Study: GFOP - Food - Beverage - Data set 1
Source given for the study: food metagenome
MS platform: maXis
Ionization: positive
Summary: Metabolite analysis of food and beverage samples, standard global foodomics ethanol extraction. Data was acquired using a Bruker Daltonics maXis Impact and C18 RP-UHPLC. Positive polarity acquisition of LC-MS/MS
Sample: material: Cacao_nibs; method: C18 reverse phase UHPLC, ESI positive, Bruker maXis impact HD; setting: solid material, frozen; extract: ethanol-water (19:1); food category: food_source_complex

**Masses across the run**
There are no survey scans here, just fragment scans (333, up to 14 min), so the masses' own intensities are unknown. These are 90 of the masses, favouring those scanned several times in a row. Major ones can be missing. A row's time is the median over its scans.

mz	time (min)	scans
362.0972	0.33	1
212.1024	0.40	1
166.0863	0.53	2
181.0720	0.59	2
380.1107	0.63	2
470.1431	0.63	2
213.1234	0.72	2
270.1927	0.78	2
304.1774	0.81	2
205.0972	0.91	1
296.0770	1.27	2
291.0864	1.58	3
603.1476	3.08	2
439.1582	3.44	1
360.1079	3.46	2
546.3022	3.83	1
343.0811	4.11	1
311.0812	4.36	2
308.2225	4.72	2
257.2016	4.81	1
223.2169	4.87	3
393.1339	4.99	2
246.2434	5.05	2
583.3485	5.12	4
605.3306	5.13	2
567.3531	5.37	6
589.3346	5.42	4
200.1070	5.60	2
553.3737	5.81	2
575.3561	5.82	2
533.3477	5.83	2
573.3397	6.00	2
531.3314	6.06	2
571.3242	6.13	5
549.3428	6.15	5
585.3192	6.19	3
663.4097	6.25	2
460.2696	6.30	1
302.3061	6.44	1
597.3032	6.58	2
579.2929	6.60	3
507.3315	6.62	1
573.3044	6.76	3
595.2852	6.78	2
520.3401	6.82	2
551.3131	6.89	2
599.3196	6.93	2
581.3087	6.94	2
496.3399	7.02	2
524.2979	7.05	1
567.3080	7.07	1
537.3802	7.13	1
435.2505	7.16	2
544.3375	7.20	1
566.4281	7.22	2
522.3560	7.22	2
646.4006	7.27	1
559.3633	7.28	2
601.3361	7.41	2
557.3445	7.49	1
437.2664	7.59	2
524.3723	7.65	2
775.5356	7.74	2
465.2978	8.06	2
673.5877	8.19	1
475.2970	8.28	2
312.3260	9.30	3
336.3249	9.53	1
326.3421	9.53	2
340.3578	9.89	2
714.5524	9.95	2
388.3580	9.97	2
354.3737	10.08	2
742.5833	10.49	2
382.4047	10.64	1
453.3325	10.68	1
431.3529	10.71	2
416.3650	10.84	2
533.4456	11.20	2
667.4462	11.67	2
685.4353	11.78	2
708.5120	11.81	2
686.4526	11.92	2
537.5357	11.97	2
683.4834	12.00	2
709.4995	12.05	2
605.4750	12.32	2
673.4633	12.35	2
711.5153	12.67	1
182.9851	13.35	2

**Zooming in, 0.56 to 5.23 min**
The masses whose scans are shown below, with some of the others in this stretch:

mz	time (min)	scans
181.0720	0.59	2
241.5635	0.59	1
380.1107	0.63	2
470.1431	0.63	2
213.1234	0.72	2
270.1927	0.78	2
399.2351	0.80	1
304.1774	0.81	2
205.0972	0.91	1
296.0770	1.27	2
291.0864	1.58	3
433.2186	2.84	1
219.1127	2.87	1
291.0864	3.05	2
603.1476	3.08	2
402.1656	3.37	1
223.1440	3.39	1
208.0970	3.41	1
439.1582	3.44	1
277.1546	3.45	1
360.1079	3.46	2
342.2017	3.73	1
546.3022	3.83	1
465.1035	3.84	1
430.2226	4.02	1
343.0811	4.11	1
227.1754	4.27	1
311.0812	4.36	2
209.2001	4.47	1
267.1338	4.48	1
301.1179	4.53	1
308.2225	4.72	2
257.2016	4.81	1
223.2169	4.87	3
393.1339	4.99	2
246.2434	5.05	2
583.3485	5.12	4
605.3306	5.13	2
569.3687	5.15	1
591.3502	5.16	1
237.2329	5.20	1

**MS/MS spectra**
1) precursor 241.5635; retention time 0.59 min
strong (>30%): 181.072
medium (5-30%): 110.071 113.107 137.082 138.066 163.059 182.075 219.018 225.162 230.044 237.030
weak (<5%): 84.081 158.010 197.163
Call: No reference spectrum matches. Formula: undetermined.

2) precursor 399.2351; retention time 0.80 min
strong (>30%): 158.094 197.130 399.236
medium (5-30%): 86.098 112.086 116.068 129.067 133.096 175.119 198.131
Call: The ion is C17H31N6O5+. This scan alone may not settle the call.

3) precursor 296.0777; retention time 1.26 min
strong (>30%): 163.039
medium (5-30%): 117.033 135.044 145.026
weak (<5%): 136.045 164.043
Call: The ion is C13H14NO7+. Likely class: Carboxylic acids and derivatives.
Fragment ions:
  117.033 C8H5O+
  135.044 C8H7O2+
  163.039 C9H7O3+

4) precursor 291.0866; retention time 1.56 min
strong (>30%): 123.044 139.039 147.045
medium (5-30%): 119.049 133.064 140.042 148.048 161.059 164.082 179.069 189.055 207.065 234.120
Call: [M+H]+ of epicatechin (C15H14O6); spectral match. Oc1cc(O)c2c(c1)OC(c1ccc(O)c(O)c1)C(O)C2 The isomer 3`,4,4`,5,7-Pentahydroxyflavan (Oc1cc(O)c2c(c1)OC(c1ccc(O)c(O)c1)CC2O) fits about as well. Class: Phenylpropanoids and polyketides > Flavonoids.
Fragment ions:
  119.049 C8H7O+
  123.044 C7H7O2+
  139.039 C7H7O3+
  147.045 C9H7O2+
  179.069 C10H11O3+
  189.055 C11H9O3+
  207.065 C11H11O4+ (C4H4O2 lost)

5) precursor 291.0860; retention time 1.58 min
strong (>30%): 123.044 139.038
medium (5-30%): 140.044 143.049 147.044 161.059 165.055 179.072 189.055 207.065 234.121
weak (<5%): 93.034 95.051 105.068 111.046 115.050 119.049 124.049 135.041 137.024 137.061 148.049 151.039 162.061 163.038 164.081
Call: [M+H]+ of epicatechin (C15H14O6); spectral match. Oc1cc(O)c2c(c1)OC(c1ccc(O)c(O)c1)C(O)C2 The spectrum does not separate it from 3`,4,4`,5,7-Pentahydroxyflavan (Oc1cc(O)c2c(c1)OC(c1ccc(O)c(O)c1)CC2O). Class: Phenylpropanoids and polyketides > Flavonoids.
Fragment ions:
  119.049 C8H7O+
  123.044 C7H7O2+
  137.024 C7H5O3+
  139.038 C7H7O3+
  143.049 C10H7O+
  147.044 C9H7O2+
  151.039 C8H7O3+
  161.059 C10H9O2+
  163.038 C9H7O3+
  165.055 C9H9O3+
  189.055 C11H9O3+
  207.065 C11H11O4+ (C4H4O2 lost)

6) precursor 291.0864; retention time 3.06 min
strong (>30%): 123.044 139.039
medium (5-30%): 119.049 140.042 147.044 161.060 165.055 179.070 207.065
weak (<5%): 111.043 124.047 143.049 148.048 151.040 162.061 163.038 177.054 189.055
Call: [M+H]+ of epicatechin (C15H14O6); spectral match. Oc1cc(O)c2c(c1)OC(c1ccc(O)c(O)c1)C(O)C2 The isomer 3`,4,4`,5,7-Pentahydroxyflavan (Oc1cc(O)c2c(c1)OC(c1ccc(O)c(O)c1)CC2O) fits about as well. Belongs to Flavonoids.
Fragment ions:
  111.043 C6H7O2+
  119.049 C8H7O+
  123.044 C7H7O2+
  139.039 C7H7O3+
  143.049 C10H7O+
  147.044 C9H7O2+
  151.040 C8H7O3+
  161.060 C10H9O2+
  165.055 C9H9O3+
  177.054 C10H9O3+
  179.070 C10H11O3+
  189.055 C11H9O3+
  207.065 C11H11O4+ (C4H4O2 lost)

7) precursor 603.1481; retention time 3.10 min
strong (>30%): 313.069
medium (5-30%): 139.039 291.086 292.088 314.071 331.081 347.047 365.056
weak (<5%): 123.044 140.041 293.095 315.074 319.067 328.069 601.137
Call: Elutes with scan 6, and together they fit one molecule, C15H14O6, as [M+H]+ there and [2M+Na]+ here. That would make the ion C30H28NaO12+.
Fragment ions:
  139.039 C7H7O3+
  291.086 C15H15O6+
  313.069 C15H14NaO6+
  331.081 C17H15O7+

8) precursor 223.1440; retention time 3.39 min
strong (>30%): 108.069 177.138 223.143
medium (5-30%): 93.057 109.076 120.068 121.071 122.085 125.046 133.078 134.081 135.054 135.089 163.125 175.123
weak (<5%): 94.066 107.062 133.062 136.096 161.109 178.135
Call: The ion is C12H19N2O2+. Likely class: Carboxylic acids and derivatives. This scan alone may not settle the call.
Fragment ions:
  93.057 C6H7N+•
  108.069 C6H8N2+•
  109.076 C6H9N2+
  135.054 C7H7N2O+ (C5H12O lost)
  175.123 C11H15N2+ (CH4O2 lost)
  177.138 C11H17N2+ (CH2O2 lost)
  223.143 C12H19N2O2+ (precursor)

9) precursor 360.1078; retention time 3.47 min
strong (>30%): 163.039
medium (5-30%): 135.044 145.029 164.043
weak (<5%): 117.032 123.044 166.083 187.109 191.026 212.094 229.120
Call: The ion is C18H18NO7+. Likely class: Carboxylic acids and derivatives.
Fragment ions:
  135.044 C8H7O2+
  145.029 C9H5O2+
  163.039 C9H7O3+

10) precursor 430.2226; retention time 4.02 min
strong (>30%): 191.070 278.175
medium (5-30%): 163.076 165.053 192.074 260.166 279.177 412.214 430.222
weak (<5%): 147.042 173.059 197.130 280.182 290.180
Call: C24H32NO6+; most likely C24H31NO6 as [M+H]+. No structure assigned.
Fragment ions:
  163.076 C10H11O2+
  173.059 C11H9O2+
  191.070 C11H11O3+
  278.175 C16H24NO3+
  430.222 C24H32NO6+ (precursor)

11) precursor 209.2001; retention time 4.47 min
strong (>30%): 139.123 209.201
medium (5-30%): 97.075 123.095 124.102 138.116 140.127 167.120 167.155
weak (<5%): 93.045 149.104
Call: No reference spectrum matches. Formula: undetermined. Small ions: 139.123 C8H15N2+.

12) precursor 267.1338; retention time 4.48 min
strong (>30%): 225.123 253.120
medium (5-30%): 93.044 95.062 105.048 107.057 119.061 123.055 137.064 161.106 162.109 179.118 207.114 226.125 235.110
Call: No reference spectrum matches. Formula: undetermined. Precursor loses C2H2O to 225.123. Small ions: 123.055 C6H7N2O+.

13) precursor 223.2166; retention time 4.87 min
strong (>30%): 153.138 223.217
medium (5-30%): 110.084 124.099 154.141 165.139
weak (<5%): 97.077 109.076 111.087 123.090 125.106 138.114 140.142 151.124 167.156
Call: Ion formula probably C14H27N2+. The call may need more than this one scan.
Fragment ions:
  153.138 C9H17N2+ (C5H10 lost)
  165.139 C10H17N2+ (C4H10 lost)
  223.217 C14H27N2+ (precursor)

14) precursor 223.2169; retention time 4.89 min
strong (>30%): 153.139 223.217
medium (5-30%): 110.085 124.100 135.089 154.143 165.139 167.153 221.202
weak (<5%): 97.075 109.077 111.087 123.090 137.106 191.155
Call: C14H27N2+; most likely C14H26N2 as [M+H]+. No structure assigned.
Fragment ions:
  109.077 C6H9N2+
  153.139 C9H17N2+ (C5H10 lost)
  165.139 C10H17N2+ (C4H10 lost)
  223.217 C14H27N2+ (precursor)

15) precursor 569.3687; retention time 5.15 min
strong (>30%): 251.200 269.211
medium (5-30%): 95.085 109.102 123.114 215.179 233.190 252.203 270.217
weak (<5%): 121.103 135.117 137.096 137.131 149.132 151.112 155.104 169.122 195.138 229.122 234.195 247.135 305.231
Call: Ion formula probably C31H53O9+. This scan alone may not settle the call.
Fragment ions:
  95.085 C7H11+
  109.102 C8H13+
  135.117 C10H15+
  149.132 C11H17+
  215.179 C16H23+
  233.190 C16H25O+
  251.200 C16H27O2+
  269.211 C16H29O3+

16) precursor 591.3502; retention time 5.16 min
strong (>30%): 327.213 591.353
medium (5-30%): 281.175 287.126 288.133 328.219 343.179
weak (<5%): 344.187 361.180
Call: Ion formula probably C31H52NaO9+. This ion alone may not settle the call.
Fragment ions:
  281.175 C16H25O4+
  287.126 C15H20NaO4+
  327.213 C16H32NaO5+
  591.353 C31H52NaO9+ (precursor)

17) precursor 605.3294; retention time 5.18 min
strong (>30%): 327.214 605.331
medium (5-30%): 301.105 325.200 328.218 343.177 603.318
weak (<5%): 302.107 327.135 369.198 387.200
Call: Ion formula probably C31H50NaO10+. This ion alone may not settle the call.
Fragment ions:
  301.105 C15H18NaO5+
  325.200 C18H29O5+
  327.214 C16H32NaO5+
  387.200 C17H32NaO8+
  605.331 C31H50NaO10+ (precursor)

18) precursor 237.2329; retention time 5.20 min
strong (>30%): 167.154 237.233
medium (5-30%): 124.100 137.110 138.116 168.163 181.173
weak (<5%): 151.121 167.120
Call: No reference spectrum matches. Candidate ion formulas, none certain: C15H29N2+ 0.44. Small ions: 167.154 C10H19N2+.

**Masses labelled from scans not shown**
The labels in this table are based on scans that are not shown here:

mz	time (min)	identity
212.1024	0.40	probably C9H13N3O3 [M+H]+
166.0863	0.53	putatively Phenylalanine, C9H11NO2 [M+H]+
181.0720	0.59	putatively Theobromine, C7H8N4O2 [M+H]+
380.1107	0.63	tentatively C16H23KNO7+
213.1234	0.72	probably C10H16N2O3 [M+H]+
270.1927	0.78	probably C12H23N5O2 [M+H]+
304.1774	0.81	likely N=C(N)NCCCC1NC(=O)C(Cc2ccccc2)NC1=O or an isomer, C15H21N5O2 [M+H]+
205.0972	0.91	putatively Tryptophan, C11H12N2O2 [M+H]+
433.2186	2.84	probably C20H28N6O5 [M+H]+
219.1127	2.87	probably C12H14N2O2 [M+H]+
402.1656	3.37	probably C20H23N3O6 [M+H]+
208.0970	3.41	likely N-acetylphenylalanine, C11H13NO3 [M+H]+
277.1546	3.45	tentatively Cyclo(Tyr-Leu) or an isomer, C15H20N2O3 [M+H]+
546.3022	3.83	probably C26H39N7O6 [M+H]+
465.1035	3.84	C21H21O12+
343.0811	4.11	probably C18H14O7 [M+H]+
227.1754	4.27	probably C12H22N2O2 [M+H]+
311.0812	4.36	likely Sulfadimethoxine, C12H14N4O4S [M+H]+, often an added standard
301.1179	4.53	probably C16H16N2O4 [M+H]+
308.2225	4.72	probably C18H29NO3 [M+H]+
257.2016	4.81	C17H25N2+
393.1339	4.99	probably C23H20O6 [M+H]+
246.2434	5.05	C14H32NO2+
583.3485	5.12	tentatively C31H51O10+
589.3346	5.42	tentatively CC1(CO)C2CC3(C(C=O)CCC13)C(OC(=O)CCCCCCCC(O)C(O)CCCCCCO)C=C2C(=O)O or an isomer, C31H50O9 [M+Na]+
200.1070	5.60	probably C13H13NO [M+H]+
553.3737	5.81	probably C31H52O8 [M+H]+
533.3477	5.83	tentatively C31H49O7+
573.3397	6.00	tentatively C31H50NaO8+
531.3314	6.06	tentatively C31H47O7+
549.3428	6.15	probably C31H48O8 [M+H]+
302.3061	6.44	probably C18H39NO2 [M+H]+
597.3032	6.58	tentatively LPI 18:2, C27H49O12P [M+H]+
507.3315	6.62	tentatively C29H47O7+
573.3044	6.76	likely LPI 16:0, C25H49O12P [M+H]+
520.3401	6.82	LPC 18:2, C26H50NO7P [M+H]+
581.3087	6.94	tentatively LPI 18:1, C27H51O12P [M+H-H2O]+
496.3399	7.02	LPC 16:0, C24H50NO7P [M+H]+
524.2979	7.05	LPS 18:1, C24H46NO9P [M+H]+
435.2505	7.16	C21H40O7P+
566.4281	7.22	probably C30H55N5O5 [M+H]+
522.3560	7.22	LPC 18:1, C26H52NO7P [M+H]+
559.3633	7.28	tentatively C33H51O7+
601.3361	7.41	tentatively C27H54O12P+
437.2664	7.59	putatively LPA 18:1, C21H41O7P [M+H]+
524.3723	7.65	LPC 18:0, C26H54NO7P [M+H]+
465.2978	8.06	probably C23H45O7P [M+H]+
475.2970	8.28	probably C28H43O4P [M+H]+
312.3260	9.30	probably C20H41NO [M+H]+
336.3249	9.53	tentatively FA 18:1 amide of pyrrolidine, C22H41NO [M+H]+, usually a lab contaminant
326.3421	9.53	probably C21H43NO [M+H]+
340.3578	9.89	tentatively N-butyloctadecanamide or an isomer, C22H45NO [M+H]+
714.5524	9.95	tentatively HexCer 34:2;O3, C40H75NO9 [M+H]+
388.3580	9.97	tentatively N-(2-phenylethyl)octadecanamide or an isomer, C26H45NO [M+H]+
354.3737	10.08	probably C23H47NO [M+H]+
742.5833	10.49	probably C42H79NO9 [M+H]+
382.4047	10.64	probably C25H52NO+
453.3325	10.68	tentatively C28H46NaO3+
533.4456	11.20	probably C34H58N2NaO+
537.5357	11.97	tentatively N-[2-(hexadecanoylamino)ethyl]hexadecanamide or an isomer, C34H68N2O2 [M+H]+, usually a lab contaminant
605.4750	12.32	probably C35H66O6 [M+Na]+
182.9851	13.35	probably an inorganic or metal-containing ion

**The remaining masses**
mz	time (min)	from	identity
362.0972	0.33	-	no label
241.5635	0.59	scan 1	no label
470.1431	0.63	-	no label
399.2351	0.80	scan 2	probably C17H31N6O5+
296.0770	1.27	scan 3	C13H14NO7+
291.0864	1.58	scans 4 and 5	putatively epicatechin or an isomer, C15H14O6 [M+H]+
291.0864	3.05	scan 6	putatively epicatechin or an isomer, C15H14O6 [M+H]+
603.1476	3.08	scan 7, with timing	probably [2M+Na]+ of the molecule that gives 291.0864 (putatively epicatechin or an isomer)
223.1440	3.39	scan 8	probably C12H19N2O2+
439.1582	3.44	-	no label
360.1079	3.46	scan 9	C18H18NO7+
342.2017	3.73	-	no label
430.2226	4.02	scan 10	probably C24H31NO6 [M+H]+
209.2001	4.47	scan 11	no label
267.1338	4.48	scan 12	no label
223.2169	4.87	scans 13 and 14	probably C14H26N2 [M+H]+
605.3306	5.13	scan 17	tentatively C31H50NaO10+
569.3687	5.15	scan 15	tentatively C31H53O9+
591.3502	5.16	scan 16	tentatively C31H52NaO9+
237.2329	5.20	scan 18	no label
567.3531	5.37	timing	probably [M+H]+ of the molecule that gives 589.3346 (C31H50O9)
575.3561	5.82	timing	probably [M+Na]+ of the molecule that gives 553.3737 (C31H52O8)
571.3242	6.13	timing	probably [M+Na]+ of the molecule that gives 549.3428 (C31H48O8)
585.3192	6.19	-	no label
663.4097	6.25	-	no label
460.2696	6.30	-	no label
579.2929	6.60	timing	probably [M+H-H2O]+ of the molecule that gives 597.3032 (tentatively LPI 18:2)
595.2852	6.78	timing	probably [M+Na]+ of the molecule that gives 573.3044 (likely LPI 16:0)
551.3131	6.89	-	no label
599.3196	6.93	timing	probably [M+H]+ of the molecule that gives 581.3087 (tentatively LPI 18:1)
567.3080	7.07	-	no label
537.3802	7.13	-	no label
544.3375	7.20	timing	probably [M+Na]+ of the molecule that gives 522.3560 (LPC 18:1)
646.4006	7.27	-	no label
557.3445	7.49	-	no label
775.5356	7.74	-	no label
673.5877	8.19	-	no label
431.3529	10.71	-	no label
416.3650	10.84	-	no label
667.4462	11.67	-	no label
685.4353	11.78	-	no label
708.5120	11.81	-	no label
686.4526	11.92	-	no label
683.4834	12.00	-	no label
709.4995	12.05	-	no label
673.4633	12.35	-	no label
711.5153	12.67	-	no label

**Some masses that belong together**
- At 3.05 min, 2 masses probably come from one molecule, putatively epicatechin or an isomer (C15H14O6): 291.0864 [M+H]+ and 603.1476 [2M+Na]+.
- At 5.42 min, 2 masses probably come from one molecule, tentatively CC1(CO)C2CC3(C(C=O)CCC13)C(OC(=O)CCCCCCCC(O)C(O)CCCCCCO)C=C2C(=O)O or an isomer (C31H50O9): 589.3346 [M+Na]+ and 567.3531 [M+H]+.
- At 5.81 min, 2 masses probably come from one molecule, C31H52O8: 553.3737 [M+H]+ and 575.3561 [M+Na]+.
- At 6.15 min, 2 masses probably come from one molecule, C31H48O8: 549.3428 [M+H]+ and 571.3242 [M+Na]+.
- At 6.58 min, 2 masses probably come from one molecule, tentatively LPI 18:2 (C27H49O12P): 597.3032 [M+H]+ and 579.2929 [M+H-H2O]+.
- At 6.76 min, 2 masses probably come from one molecule, likely LPI 16:0 (C25H49O12P): 573.3044 [M+H]+ and 595.2852 [M+Na]+.
- At 6.94 min, 2 masses probably come from one molecule, tentatively LPI 18:1 (C27H51O12P): 581.3087 [M+H-H2O]+ and 599.3196 [M+H]+.
- At 7.22 min, 2 masses probably come from one molecule, LPC 18:1 (C26H52NO7P): 522.3560 [M+H]+ and 544.3375 [M+Na]+.